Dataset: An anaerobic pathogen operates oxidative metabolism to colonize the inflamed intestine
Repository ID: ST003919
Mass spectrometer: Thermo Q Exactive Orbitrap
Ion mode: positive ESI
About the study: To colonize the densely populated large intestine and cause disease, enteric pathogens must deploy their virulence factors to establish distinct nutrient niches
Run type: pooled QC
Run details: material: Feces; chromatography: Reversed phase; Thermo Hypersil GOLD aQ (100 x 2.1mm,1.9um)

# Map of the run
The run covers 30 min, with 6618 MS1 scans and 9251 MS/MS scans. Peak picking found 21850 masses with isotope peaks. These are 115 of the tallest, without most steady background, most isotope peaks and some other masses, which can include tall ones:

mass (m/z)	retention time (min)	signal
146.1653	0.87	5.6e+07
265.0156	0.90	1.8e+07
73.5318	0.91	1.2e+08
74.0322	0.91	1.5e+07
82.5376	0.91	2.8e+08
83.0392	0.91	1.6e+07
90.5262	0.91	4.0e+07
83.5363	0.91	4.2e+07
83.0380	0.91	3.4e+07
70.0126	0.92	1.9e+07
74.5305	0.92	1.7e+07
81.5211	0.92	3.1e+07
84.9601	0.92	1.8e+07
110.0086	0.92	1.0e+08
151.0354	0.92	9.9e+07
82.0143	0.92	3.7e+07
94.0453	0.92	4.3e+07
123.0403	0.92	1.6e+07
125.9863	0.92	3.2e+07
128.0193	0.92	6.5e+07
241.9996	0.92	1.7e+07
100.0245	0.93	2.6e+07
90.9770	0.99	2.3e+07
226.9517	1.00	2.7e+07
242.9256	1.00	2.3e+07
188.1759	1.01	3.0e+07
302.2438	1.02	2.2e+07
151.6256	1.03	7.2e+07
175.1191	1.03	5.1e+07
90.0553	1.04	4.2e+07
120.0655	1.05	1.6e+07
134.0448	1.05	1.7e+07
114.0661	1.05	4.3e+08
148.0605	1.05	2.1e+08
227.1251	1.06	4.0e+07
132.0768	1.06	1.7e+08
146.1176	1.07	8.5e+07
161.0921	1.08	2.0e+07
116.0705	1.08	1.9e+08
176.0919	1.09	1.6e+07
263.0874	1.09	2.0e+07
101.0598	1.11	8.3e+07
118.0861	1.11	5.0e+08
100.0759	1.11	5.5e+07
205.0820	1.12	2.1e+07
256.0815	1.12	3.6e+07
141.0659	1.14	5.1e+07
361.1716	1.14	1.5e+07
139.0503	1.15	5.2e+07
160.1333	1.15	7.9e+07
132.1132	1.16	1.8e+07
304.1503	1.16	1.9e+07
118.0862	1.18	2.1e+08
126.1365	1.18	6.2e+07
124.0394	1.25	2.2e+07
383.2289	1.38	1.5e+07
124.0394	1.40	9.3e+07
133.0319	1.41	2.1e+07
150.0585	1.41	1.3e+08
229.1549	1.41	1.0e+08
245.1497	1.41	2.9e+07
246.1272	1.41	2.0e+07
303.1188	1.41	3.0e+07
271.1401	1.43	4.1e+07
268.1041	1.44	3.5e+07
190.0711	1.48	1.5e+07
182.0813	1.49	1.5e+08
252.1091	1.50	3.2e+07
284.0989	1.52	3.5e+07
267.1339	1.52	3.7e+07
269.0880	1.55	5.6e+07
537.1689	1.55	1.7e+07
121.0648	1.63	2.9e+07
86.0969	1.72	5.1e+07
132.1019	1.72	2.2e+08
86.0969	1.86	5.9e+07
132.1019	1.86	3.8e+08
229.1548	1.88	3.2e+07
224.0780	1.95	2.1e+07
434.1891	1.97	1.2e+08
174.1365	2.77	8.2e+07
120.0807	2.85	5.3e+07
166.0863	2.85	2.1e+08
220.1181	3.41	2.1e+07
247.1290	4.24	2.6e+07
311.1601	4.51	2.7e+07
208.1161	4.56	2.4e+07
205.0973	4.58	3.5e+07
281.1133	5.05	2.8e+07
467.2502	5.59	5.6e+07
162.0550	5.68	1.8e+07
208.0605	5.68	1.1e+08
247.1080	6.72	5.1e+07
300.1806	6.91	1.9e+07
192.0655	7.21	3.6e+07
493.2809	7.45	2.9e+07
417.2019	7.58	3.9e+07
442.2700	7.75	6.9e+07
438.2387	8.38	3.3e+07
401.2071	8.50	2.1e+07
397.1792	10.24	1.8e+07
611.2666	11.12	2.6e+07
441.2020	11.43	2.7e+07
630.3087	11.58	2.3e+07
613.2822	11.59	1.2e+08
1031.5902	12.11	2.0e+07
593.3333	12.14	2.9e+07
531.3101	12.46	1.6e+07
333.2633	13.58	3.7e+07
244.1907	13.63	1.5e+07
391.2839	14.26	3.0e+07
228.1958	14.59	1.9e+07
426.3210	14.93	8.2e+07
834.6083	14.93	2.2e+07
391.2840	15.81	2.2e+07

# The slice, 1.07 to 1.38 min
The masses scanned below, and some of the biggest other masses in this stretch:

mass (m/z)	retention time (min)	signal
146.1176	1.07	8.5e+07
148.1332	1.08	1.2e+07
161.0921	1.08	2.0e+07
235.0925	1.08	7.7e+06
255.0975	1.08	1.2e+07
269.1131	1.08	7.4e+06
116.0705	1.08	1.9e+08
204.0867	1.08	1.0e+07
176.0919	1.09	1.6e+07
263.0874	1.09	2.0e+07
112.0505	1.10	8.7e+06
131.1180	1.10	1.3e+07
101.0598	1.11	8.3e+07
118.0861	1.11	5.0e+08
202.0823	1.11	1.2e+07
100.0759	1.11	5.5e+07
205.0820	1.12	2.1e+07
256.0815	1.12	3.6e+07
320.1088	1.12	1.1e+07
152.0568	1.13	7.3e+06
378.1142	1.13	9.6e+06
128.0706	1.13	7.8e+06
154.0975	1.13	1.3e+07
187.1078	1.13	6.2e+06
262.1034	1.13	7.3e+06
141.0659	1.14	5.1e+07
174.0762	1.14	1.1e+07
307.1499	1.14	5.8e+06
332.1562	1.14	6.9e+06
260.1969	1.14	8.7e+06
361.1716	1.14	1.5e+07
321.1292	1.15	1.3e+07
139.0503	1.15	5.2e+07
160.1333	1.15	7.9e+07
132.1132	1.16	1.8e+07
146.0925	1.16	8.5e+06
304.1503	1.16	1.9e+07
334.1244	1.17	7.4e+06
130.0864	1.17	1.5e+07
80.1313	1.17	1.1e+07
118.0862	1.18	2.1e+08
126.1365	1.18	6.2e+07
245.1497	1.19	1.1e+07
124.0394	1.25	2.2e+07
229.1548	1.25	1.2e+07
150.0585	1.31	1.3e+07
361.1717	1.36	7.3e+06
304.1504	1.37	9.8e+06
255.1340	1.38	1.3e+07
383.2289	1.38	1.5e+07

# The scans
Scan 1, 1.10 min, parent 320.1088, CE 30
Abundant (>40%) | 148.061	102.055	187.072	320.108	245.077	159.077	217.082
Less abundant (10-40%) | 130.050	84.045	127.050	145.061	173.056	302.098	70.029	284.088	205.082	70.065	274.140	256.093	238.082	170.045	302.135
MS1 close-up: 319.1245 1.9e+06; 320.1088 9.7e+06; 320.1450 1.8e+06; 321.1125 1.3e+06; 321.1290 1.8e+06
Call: Likely formula C11H17N3O8 ([M+H]+, ion C11H18N3O8+). Confidence 0.98.
Candidates for C11H17N3O8 [M+H]+, with the chance of each:
- Asp-Gly-Glu, NC(CC(=O)O)C(=O)NCC(=O)NC(CCC(=O)O)C(=O)O 0.26
- NC(CC(=O)NCC(=O)NC(CCC(=O)O)C(=O)O)C(=O)O (in silico) 0.04
- other 0.70
Peaks:
- 70.029 = C3H4NO+
- 70.065 = C4H8N+
- 84.045 = C4H6NO+
- 102.055 = C4H8NO2+
- 127.050 = C5H7N2O2+
- 130.050 = C5H8NO3+
- 145.061 = C5H9N2O3+
- 148.061 = C5H10NO4+
- 159.077 = C6H11N2O3+
- 170.045 = C7H8NO4+
- 173.056 = C6H9N2O4+
- 187.072 = C7H11N2O4+
- 205.082 = C7H13N2O5+
- 217.082 = C8H13N2O5+
- 238.082 = C10H12N3O4+
- 245.077 = C9H13N2O6+ (C2H5NO2 lost)
- 256.093 = C10H14N3O5+ (CH2O2 + H2O lost)
- 284.088 = C11H14N3O6+ (2 H2O lost)
- 302.098 = C11H16N3O7+ (H2O lost)
- 320.108 = precursor

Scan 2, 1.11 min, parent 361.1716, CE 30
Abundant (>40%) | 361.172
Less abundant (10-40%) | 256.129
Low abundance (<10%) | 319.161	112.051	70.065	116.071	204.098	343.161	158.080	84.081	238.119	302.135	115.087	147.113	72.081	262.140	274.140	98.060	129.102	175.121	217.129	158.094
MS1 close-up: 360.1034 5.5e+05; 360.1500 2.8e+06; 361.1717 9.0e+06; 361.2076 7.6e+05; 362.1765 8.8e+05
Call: Likely formula C14H24N4O7 ([M+H]+, ion C14H25N4O7+). Confidence 0.92.
Candidates for C14H24N4O7 [M+H]+, with the chance of each:
- CC(=O)NC(CCCN=C1NC(=O)C(CC(O)C(O)CO)N1)C(=O)O (in silico) 0.20
- CC(=O)NC(CCCN=C1NC(C)(O)C(O)C(C)(C(=O)O)N1)C(=O)O 0.07
- other 0.73
Peaks:
- 70.065 = C4H8N+
- 72.081 = C4H10N+
- 84.081 = C5H10N+
- 98.060 = C5H8NO+
- 112.051 = C4H6N3O+
- 115.087 = C5H11N2O+
- 116.071 = C5H10NO2+
- 129.102 = C6H13N2O+
- 147.113 = C6H15N2O2+
- 204.098 = C7H14N3O4+
- 217.129 = C8H17N4O3+
- 238.119 = C11H16N3O3+
- 256.129 = C11H18N3O4+
- 262.140 = C10H20N3O5+ (C4H5NO2 lost)
- 274.140 = C11H20N3O5+ (C3H5NO2 lost)
- 302.135 = C12H20N3O6+ (C2H5NO lost)
- 319.161 = C12H23N4O6+ (C2H2O lost)
- 343.161 = C14H23N4O6+ (H2O lost)
- 361.172 = precursor

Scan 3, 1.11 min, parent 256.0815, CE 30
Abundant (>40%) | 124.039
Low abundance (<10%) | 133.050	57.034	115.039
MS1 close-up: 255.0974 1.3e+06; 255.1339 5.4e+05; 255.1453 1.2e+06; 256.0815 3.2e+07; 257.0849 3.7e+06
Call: [M]+ of C11H14NO6, probably ribosylnicotinic acid, O=C([O-])c1ccc[n+](C2OC(CO)C(O)C2O)c1. Confidence 0.83.
Candidates for C11H13NO6 [M]+, with the chance of each:
- ribosylnicotinic acid, O=C([O-])c1ccc[n+](C2OC(CO)C(O)C2O)c1 0.83
- other 0.17
Peaks:
- 57.034 = C3H5O+
- 124.039 = C6H6NO2+
- 133.050 = C5H9O4+

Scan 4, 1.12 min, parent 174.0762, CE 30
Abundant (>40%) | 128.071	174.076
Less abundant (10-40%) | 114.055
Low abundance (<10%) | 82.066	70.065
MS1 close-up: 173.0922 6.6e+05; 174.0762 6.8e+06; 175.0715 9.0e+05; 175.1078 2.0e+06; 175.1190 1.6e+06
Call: Likely formula C7H11NO4 ([M+H]+, ion C7H12NO4+). Confidence 0.87.
Peaks:
- 70.065 = C4H8N+
- 82.066 = C5H8N+ (C2H4O4 lost)
- 114.055 = C5H8NO2+ (C2H4O2 lost)
- 128.071 = C6H10NO2+ (CH2O2 lost)
- 174.076 = precursor

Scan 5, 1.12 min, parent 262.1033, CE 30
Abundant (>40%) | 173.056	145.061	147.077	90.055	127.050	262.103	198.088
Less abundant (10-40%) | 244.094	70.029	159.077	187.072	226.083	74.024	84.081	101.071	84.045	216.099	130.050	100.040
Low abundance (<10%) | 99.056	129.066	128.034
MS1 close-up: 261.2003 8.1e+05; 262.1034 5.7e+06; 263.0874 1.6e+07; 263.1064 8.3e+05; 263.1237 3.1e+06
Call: Likely formula C9H15N3O6 ([M+H]+, ion C9H16N3O6+). Confidence 1.00.
Candidates for C9H15N3O6 [M+H]+, with the chance of each:
- CC(NC(=O)CNC(=O)CC(N)C(=O)O)C(=O)O (in silico) 0.07
- Asp-Gly-Ala, CC(NC(=O)CNC(=O)C(N)CC(=O)O)C(=O)O 0.05
- other 0.88
Peaks:
- 70.029 = C3H4NO+
- 74.024 = C2H4NO2+
- 84.045 = C4H6NO+
- 84.081 = C5H10N+
- 90.055 = C3H8NO2+
- 99.056 = C4H7N2O+
- 100.040 = C4H6NO2+
- 101.071 = C4H9N2O+
- 127.050 = C5H7N2O2+
- 128.034 = C5H6NO3+
- 129.066 = C5H9N2O2+
- 130.050 = C5H8NO3+
- 145.061 = C5H9N2O3+
- 147.077 = C5H11N2O3+
- 159.077 = C6H11N2O3+
- 173.056 = C6H9N2O4+ (C3H7NO2 lost)
- 187.072 = C7H11N2O4+ (C2H5NO2 lost)
- 198.088 = C8H12N3O3+ (CH2O2 + H2O lost)
- 216.099 = C8H14N3O4+ (CH2O2 lost)
- 226.083 = C9H12N3O4+ (2 H2O lost)
- 244.094 = C9H14N3O5+ (H2O lost)
- 262.103 = precursor

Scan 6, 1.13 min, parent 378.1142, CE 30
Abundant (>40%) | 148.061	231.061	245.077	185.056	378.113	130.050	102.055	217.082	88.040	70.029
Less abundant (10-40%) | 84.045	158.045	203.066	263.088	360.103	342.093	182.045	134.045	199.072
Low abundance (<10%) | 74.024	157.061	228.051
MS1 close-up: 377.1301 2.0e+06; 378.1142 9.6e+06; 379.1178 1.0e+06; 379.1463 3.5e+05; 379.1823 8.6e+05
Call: Likely formula C13H19N3O10 ([M+H]+, ion C13H20N3O10+). Confidence 1.00.
Peaks:
- 70.029 = C3H4NO+
- 74.024 = C2H4NO2+
- 84.045 = C4H6NO+
- 88.040 = C3H6NO2+
- 102.055 = C4H8NO2+
- 130.050 = C5H8NO3+
- 134.045 = C4H8NO4+
- 148.061 = C5H10NO4+
- 157.061 = C6H9N2O3+
- 158.045 = C6H8NO4+
- 182.045 = C8H8NO4+
- 185.056 = C7H9N2O4+
- 199.072 = C8H11N2O4+
- 203.066 = C7H11N2O5+
- 217.082 = C8H13N2O5+
- 228.051 = C9H10NO6+
- 231.061 = C8H11N2O6+
- 245.077 = C9H13N2O6+
- 263.088 = C9H15N2O7+
- 342.093 = C13H16N3O8+ (2 H2O lost)
- 360.103 = C13H18N3O9+ (H2O lost)
- 378.113 = precursor

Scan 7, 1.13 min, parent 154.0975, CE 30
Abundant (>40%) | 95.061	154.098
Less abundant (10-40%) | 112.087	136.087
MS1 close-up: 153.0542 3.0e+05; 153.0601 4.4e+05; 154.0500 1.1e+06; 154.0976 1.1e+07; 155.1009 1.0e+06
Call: [M+H]+ of C7H11N3O, probably N-Acetylhistamine, CC(=O)NCCc1c[nH]cn1. Confidence 0.88.
Candidates for C7H11N3O [M+H]+, with the chance of each:
- N-Acetylhistamine, CC(=O)NCCc1c[nH]cn1 0.88
- other 0.12
Peaks:
- 95.061 = C5H7N2+ (C2H5NO lost)
- 112.087 = C5H10N3+ (C2H2O lost)
- 136.087 = C7H10N3+ (H2O lost)
- 154.098 = precursor

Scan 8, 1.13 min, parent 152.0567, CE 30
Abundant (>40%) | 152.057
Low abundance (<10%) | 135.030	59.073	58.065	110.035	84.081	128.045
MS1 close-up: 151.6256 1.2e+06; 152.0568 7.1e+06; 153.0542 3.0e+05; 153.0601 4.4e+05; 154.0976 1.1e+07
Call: Ion formula C5H6N5O+; adduct and structure open. Confidence 1.00.
Peaks:
- 110.035 = C4H4N3O+ (CH2N2 lost)
- 135.030 = C5H3N4O+ (NH3 lost)
- 152.057 = precursor

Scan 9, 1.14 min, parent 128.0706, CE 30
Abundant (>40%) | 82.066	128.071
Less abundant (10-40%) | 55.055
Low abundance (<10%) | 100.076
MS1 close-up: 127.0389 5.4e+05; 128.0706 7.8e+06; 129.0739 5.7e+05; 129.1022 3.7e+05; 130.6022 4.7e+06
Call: Appears at about the same time as scan 4, whose fragments include this mass, so it may be a piece formed before the scan. Going by this scan only: Ion formula C6H10NO2+; adduct and structure open. Confidence 1.00.
Candidates, with the chance of each:
- O=C(O)C1=NCCCC1 as [M+H]+ 0.16
- Isoguvacine, O=C(O)C1=CCNCC1 as [M+H]+ 0.07
- O=C(O)C1CCC(O)CN1 as [M+H-H2O]+ 0.04
- 4-Methylene-proline, C=C1CNC(C(=O)O)C1 as [M+H]+ 0.04
- other 0.69
Peaks:
- 55.055 = C4H7+ (C2H3NO2 lost)
- 82.066 = C5H8N+ (CH2O2 lost)
- 100.076 = C5H10NO+ (CO lost)
- 128.071 = precursor

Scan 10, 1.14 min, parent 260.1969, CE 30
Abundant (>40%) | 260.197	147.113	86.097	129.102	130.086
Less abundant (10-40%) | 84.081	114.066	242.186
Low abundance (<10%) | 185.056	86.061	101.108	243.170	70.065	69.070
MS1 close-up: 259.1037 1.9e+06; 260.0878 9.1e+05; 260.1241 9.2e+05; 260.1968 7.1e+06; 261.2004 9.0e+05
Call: Likely formula C12H25N3O3 ([M+H]+, ion C12H26N3O3+). Confidence 0.99.
Candidates for C12H25N3O3 [M+H]+, with the chance of each:
- isoleucyl-lysine, CCC(C)C(N)C(=O)NC(CCCCN)C(=O)O 0.20
- leucyllysine, CC(C)CC(N)C(=O)NC(CCCCN)C(=O)O 0.12
- other 0.68
Peaks:
- 84.081 = C5H10N+
- 86.061 = C4H8NO+
- 86.097 = C5H12N+
- 101.108 = C5H13N2+
- 114.066 = C4H8N3O+
- 129.102 = C6H13N2O+
- 130.086 = C6H12NO2+
- 147.113 = C6H15N2O2+
- 242.186 = C12H24N3O2+ (H2O lost)
- 260.197 = precursor

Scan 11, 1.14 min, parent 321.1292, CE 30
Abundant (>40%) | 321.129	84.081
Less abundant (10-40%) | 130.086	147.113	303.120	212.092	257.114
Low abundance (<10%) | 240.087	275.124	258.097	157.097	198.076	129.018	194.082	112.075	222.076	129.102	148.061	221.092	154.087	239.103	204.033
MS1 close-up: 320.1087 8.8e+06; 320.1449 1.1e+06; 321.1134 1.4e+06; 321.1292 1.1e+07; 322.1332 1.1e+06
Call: Likely formula C12H20N2O8 ([M+H]+, ion C12H21N2O8+). Confidence 0.99. Likely class: Carboxylic acids and derivatives.
Candidates for C12H20N2O8 [M+H]+, with the chance of each:
- NC(CCCCNC(=O)C(O)(CC(=O)O)CC(=O)O)C(=O)O 0.16
- NCCCCC(NC(=O)C(O)(CC(=O)O)CC(=O)O)C(=O)O (in silico) 0.03
- NCCCCC(N)C(=O)OC(=O)CC(O)(CC(=O)O)C(=O)O 0.03
- NC(CCCCNC(=O)CC(O)(CC(=O)O)C(=O)O)C(=O)O (in silico) 0.03
- other 0.75
Peaks:
- 84.081 = C5H10N+
- 112.075 = C6H10NO+
- 129.018 = C5H5O4+
- 129.102 = C6H13N2O+
- 130.086 = C6H12NO2+
- 147.113 = C6H15N2O2+
- 157.097 = C7H13N2O2+
- 194.082 = C10H12NO3+
- 198.076 = C9H12NO4+
- 212.092 = C10H14NO4+
- 222.076 = C11H12NO4+
- 240.087 = C11H14NO5+
- 257.114 = C11H17N2O5+ (CH2O2 + H2O lost)
- 258.097 = C11H16NO6+ (CH5NO2 lost)
- 275.124 = C11H19N2O6+ (CH2O2 lost)
- 303.120 = C12H19N2O7+ (H2O lost)
- 321.129 = precursor

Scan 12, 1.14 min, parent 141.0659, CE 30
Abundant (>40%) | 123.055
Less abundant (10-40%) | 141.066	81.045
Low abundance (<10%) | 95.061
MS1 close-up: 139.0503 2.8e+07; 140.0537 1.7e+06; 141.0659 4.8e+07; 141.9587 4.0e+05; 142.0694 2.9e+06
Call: Tentatively imidazole propionate, O=C(O)CCc1c[nH]cn1 (C6H8N2O2, [M+H]+). Confidence 0.53.
Candidates for C6H8N2O2 [M+H]+, with the chance of each:
- imidazole propionate, O=C(O)CCc1c[nH]cn1 0.53
- 2-(1,2-dihydropyrazin-2-yl)acetic acid, O=C(O)CC1C=NC=CN1 0.05
- other 0.42
Peaks:
- 81.045 = C4H5N2+ (C2H4O2 lost)
- 95.061 = C5H7N2+ (CH2O2 lost)
- 123.055 = C6H7N2O+ (H2O lost)
- 141.066 = precursor

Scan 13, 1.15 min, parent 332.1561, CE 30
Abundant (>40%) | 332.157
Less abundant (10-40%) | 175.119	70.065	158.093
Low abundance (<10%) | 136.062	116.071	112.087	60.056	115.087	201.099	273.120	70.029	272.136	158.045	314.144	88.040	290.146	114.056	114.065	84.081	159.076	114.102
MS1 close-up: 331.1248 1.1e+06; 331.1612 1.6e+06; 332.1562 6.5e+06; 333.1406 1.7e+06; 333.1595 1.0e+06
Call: Likely formula C12H21N5O6 ([M+H]+, ion C12H22N5O6+). Confidence 0.99.
Peaks:
- 70.029 = C3H4NO+
- 70.065 = C4H8N+
- 84.081 = C5H10N+
- 88.040 = C3H6NO2+
- 112.087 = C5H10N3+
- 114.056 = C5H8NO2+
- 114.065 = C4H8N3O+
- 114.102 = C5H12N3+
- 115.087 = C5H11N2O+
- 116.071 = C5H10NO2+
- 136.062 = C5H6N5+
- 158.045 = C6H8NO4+
- 158.093 = C6H12N3O2+
- 159.076 = C6H11N2O3+
- 175.119 = C6H15N4O2+
- 201.099 = C7H13N4O3+
- 272.136 = C10H18N5O4+ (C2H4O2 lost)
- 273.120 = C10H17N4O5+ (C2H5NO lost)
- 290.146 = C10H20N5O5+ (C2H2O lost)
- 332.157 = precursor

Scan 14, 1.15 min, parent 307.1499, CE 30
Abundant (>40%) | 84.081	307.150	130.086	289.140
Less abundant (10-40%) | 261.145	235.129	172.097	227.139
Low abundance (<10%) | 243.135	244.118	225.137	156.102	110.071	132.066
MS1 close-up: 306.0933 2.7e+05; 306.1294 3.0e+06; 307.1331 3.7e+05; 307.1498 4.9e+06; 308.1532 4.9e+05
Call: Likely formula C12H22N2O7 ([M+H]+, ion C12H23N2O7+). Confidence 0.96.
Peaks:
- 84.081 = C5H10N+
- 130.086 = C6H12NO2+
- 172.097 = C8H14NO3+
- 227.139 = C11H19N2O3+ (CH4O4 lost)
- 235.129 = C9H19N2O5+ (C3H4O2 lost)
- 243.135 = C11H19N2O4+ (CH2O2 + H2O lost)
- 244.118 = C11H18NO5+ (CH5NO2 lost)
- 261.145 = C11H21N2O5+ (CH2O2 lost)
- 289.140 = C12H21N2O6+ (H2O lost)
- 307.150 = precursor

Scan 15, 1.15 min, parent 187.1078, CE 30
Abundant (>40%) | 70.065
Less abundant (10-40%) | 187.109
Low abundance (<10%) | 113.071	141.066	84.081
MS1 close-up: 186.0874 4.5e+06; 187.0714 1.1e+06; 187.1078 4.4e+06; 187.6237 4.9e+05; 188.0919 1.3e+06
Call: Likely formula C8H14N2O3 ([M+H]+, ion C8H15N2O3+). Confidence 0.81. Likely class: Carboxylic acids and derivatives.
Candidates for C8H14N2O3 [M+H]+, with the chance of each:
- H-pro-ala-oh, CC(NC(=O)C1CCCN1)C(=O)O 0.38
- other 0.62
Peaks:
- 70.065 = C4H8N+
- 84.081 = C5H10N+
- 113.071 = C5H9N2O+ (C3H6O2 lost)
- 141.066 = C6H9N2O2+ (C2H6O lost)
- 187.109 = precursor

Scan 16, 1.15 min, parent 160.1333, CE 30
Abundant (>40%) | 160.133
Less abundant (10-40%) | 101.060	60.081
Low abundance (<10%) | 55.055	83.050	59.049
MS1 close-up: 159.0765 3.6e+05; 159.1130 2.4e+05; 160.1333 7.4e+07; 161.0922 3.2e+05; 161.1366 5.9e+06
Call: Ion formula C8H18NO2+; adduct and structure open. Confidence 1.00.
Peaks:
- 55.055 = C4H7+
- 60.081 = C3H10N+
- 83.050 = C5H7O+
- 101.060 = C5H9O2+ (C3H9N lost)
- 160.133 = precursor

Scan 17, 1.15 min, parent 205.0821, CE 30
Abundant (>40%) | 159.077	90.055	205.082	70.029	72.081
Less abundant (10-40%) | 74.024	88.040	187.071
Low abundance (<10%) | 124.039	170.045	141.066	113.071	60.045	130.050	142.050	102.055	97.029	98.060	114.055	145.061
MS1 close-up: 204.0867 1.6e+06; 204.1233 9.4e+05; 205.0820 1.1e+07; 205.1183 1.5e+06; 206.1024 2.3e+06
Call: Appears at about the same time as scan 1, which has this ion among its fragments, so it may be a piece broken off in the ion source. Going by this scan only: Ion formula C7H13N2O5+; adduct and structure open. Confidence 1.00.
Peaks:
- 60.045 = C2H6NO+
- 70.029 = C3H4NO+
- 72.081 = C4H10N+
- 74.024 = C2H4NO2+
- 88.040 = C3H6NO2+
- 90.055 = C3H8NO2+
- 113.071 = C5H9N2O+ (C2H4O4 lost)
- 124.039 = C6H6NO2+
- 130.050 = C5H8NO3+ (C2H5NO2 lost)
- 141.066 = C6H9N2O2+ (CH2O2 + H2O lost)
- 159.077 = C6H11N2O3+ (CH2O2 lost)
- 170.045 = C7H8NO4+ (H2O + NH3 lost)
- 187.071 = C7H11N2O4+ (H2O lost)
- 205.082 = precursor

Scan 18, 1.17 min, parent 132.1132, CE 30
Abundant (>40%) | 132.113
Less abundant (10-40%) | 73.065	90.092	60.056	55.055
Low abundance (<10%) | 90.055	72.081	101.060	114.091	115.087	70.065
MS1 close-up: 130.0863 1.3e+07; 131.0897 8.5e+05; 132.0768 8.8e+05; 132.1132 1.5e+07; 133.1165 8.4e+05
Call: Tentatively 4-Guanidino-1-butanol, N=C(N)NCCCCO (C5H13N3O, [M+H]+). Confidence 0.66.
Candidates for C5H13N3O [M+H]+, with the chance of each:
- 4-Guanidino-1-butanol, N=C(N)NCCCCO 0.66
- other 0.34
Peaks:
- 55.055 = C4H7+ (CH7N3O lost)
- 72.081 = C4H10N+ (CH4N2O lost)
- 73.065 = C4H9O+ (CH5N3 lost)
- 90.092 = C4H12NO+ (CH2N2 lost)
- 115.087 = C5H11N2O+ (NH3 lost)
- 132.113 = precursor

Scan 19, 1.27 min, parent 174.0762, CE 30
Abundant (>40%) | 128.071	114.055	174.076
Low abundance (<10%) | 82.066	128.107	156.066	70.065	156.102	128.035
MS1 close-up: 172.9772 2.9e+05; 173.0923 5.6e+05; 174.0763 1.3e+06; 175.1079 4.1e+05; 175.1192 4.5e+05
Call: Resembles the [M+H]+ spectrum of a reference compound (CC(NC(CC(=O)O)C(=O)O)C(=O)O, m/z 206.0659); the precursor differs by -O2. (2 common, 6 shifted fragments) Formula C7H11NO4, [M+H]+. Likely change: two oxygens fewer. The link is tentative.
Peaks:
- 70.065 = C4H8N+
- 82.066 = C5H8N+ (C2H4O4 lost)
- 114.055 = C5H8NO2+ (C2H4O2 lost)
- 128.071 = C6H10NO2+ (CH2O2 lost)
- 156.066 = C7H10NO3+ (H2O lost)
- 174.076 = precursor

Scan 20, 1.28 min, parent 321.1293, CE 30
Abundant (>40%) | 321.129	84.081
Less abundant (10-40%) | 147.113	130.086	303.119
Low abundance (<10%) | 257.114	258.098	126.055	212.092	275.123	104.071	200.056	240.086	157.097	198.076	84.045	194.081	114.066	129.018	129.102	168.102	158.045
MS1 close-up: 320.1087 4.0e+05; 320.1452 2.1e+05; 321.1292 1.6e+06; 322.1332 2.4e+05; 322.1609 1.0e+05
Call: Likely formula C12H20N2O8 ([M+H]+, ion C12H21N2O8+). Confidence 0.99.
Candidates for C12H20N2O8 [M+H]+, with the chance of each:
- NC(CCCCNC(=O)C(O)(CC(=O)O)CC(=O)O)C(=O)O 0.16
- NCCCCC(NC(=O)C(O)(CC(=O)O)CC(=O)O)C(=O)O (in silico) 0.03
- NCCCCC(N)C(=O)OC(=O)CC(O)(CC(=O)O)C(=O)O 0.03
- NC(CCCCNC(=O)CC(O)(CC(=O)O)C(=O)O)C(=O)O (in silico) 0.03
- other 0.75
Peaks:
- 84.045 = C4H6NO+
- 84.081 = C5H10N+
- 104.071 = C4H10NO2+
- 126.055 = C6H8NO2+
- 129.018 = C5H5O4+
- 129.102 = C6H13N2O+
- 130.086 = C6H12NO2+
- 147.113 = C6H15N2O2+
- 157.097 = C7H13N2O2+
- 168.102 = C9H14NO2+
- 194.081 = C10H12NO3+
- 198.076 = C9H12NO4+
- 200.056 = C8H10NO5+
- 212.092 = C10H14NO4+
- 240.086 = C11H14NO5+
- 257.114 = C11H17N2O5+ (CH2O2 + H2O lost)
- 258.098 = C11H16NO6+ (CH5NO2 lost)
- 275.123 = C11H19N2O6+ (CH2O2 lost)
- 303.119 = C12H19N2O7+ (H2O lost)
- 321.129 = precursor

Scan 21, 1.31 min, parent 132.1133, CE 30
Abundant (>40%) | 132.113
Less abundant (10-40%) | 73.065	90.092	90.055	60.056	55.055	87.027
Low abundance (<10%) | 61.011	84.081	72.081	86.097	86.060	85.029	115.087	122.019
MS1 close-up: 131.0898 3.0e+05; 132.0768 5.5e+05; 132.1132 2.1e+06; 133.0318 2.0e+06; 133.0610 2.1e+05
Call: Likely formula C5H13N3O ([M+H]+, ion C5H14N3O+). Confidence 0.99.
Candidates for C5H13N3O [M+H]+, with the chance of each:
- 4-Guanidino-1-butanol, N=C(N)NCCCCO 0.49
- other 0.51
Peaks:
- 55.055 = C4H7+ (CH7N3O lost)
- 72.081 = C4H10N+ (CH4N2O lost)
- 73.065 = C4H9O+ (CH5N3 lost)
- 86.060 = C4H8NO+ (CH6N2 lost)
- 90.092 = C4H12NO+ (CH2N2 lost)
- 115.087 = C5H11N2O+ (NH3 lost)
- 132.113 = precursor

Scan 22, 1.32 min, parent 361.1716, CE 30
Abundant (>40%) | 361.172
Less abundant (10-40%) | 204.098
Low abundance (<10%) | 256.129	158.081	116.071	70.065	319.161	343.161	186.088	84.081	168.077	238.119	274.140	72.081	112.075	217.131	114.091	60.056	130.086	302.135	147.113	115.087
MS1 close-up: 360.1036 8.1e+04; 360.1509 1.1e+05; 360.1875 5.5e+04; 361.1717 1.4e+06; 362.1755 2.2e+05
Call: Likely formula C14H24N4O7 ([M+H]+, ion C14H25N4O7+). Confidence 0.81.
Candidates for C14H24N4O7 [M+H]+, with the chance of each:
- CC(=O)NC(CCCN=C1NC(=O)C(CC(O)C(O)CO)N1)C(=O)O (in silico) 0.13
- CC(=O)NC(CCCN=C1NC(C)(O)C(O)C(C)(C(=O)O)N1)C(=O)O 0.07
- other 0.80
Peaks:
- 70.065 = C4H8N+
- 72.081 = C4H10N+
- 84.081 = C5H10N+
- 112.075 = C6H10NO+
- 114.091 = C6H12NO+
- 115.087 = C5H11N2O+
- 116.071 = C5H10NO2+
- 130.086 = C6H12NO2+
- 147.113 = C6H15N2O2+
- 158.081 = C7H12NO3+
- 168.077 = C7H10N3O2+
- 186.088 = C7H12N3O3+
- 204.098 = C7H14N3O4+
- 238.119 = C11H16N3O3+
- 256.129 = C11H18N3O4+
- 274.140 = C11H20N3O5+ (C3H5NO2 lost)
- 302.135 = C12H20N3O6+ (C2H5NO lost)
- 319.161 = C12H23N4O6+ (C2H2O lost)
- 343.161 = C14H23N4O6+ (H2O lost)
- 361.172 = precursor

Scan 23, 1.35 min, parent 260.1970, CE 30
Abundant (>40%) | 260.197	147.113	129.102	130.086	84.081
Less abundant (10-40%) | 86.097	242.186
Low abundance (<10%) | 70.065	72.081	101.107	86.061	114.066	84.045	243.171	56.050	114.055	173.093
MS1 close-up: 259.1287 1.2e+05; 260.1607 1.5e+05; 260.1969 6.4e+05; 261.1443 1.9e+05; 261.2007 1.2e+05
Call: Likely formula C12H25N3O3 ([M+H]+, ion C12H26N3O3+). Confidence 0.98.
Candidates for C12H25N3O3 [M+H]+, with the chance of each:
- isoleucyl-lysine, CCC(C)C(N)C(=O)NC(CCCCN)C(=O)O 0.20
- leucyllysine, CC(C)CC(N)C(=O)NC(CCCCN)C(=O)O 0.12
- other 0.68
Peaks:
- 56.050 = C3H6N+
- 70.065 = C4H8N+
- 72.081 = C4H10N+
- 84.045 = C4H6NO+
- 84.081 = C5H10N+
- 86.061 = C4H8NO+
- 86.097 = C5H12N+
- 101.107 = C5H13N2+
- 114.055 = C5H8NO2+
- 114.066 = C4H8N3O+
- 129.102 = C6H13N2O+
- 130.086 = C6H12NO2+
- 147.113 = C6H15N2O2+
- 242.186 = C12H24N3O2+ (H2O lost)
- 243.171 = C12H23N2O3+ (NH3 lost)
- 260.197 = precursor

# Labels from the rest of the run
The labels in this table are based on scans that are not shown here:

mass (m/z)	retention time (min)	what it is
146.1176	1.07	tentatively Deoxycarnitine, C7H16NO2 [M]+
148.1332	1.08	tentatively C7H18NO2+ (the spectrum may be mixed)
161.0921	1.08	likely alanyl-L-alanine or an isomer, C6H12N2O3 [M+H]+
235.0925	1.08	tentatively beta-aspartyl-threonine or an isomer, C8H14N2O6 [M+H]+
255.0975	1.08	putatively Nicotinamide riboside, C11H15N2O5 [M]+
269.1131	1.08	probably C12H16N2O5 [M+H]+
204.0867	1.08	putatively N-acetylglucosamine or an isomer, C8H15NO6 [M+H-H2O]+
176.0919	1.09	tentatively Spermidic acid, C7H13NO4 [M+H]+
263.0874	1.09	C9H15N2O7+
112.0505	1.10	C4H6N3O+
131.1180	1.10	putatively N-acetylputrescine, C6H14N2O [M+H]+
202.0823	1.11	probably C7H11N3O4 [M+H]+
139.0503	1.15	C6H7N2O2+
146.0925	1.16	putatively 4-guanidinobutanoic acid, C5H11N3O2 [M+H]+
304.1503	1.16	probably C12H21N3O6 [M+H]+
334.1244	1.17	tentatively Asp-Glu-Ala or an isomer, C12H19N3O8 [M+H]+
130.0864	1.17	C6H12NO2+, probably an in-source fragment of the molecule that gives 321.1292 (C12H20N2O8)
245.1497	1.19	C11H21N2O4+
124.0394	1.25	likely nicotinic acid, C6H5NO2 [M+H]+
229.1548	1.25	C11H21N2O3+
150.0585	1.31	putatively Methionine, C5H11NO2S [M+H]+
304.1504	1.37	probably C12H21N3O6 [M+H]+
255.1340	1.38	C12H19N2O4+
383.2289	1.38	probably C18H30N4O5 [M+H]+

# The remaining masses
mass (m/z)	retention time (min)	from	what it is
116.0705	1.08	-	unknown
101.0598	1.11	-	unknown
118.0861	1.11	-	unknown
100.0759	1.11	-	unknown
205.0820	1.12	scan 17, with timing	C7H13N2O5+, probably an in-source fragment of the molecule that gives 320.1088 (C11H17N3O8)
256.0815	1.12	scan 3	likely ribosylnicotinic acid, C11H14NO6 [M]+
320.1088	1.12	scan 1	probably C11H17N3O8 [M+H]+
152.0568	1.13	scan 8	C5H6N5O+
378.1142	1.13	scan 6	probably C13H19N3O10 [M+H]+
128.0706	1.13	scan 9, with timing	C6H10NO2+, probably an in-source fragment of the molecule that gives 174.0762 (C7H11NO4)
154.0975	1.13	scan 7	likely N-Acetylhistamine, C7H11N3O [M+H]+
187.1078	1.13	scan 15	probably C8H14N2O3 [M+H]+
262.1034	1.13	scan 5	probably C9H15N3O6 [M+H]+
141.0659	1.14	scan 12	tentatively imidazole propionate, C6H8N2O2 [M+H]+
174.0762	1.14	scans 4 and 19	probably C7H11NO4 [M+H]+
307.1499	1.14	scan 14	probably C12H22N2O7 [M+H]+
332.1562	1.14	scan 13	probably C12H21N5O6 [M+H]+
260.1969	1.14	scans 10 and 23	probably C12H25N3O3 [M+H]+
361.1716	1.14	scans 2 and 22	probably C14H24N4O7 [M+H]+
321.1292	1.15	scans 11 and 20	probably C12H20N2O8 [M+H]+
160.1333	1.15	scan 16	C8H18NO2+
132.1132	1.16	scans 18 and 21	tentatively 4-Guanidino-1-butanol, C5H13N3O [M+H]+
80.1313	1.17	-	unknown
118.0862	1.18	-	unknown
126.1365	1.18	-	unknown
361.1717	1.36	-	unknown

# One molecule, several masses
- At 1.12 min, 2 masses probably come from one molecule, C11H17N3O8: 320.1088 [M+H]+ and 205.0820 fragment.
- At 1.14 min, 2 masses probably come from one molecule, C7H11NO4: 174.0762 [M+H]+ and 128.0706 fragment.
- At 1.15 min, 2 masses probably come from one molecule, C12H20N2O8: 321.1292 [M+H]+ and 130.0864 fragment.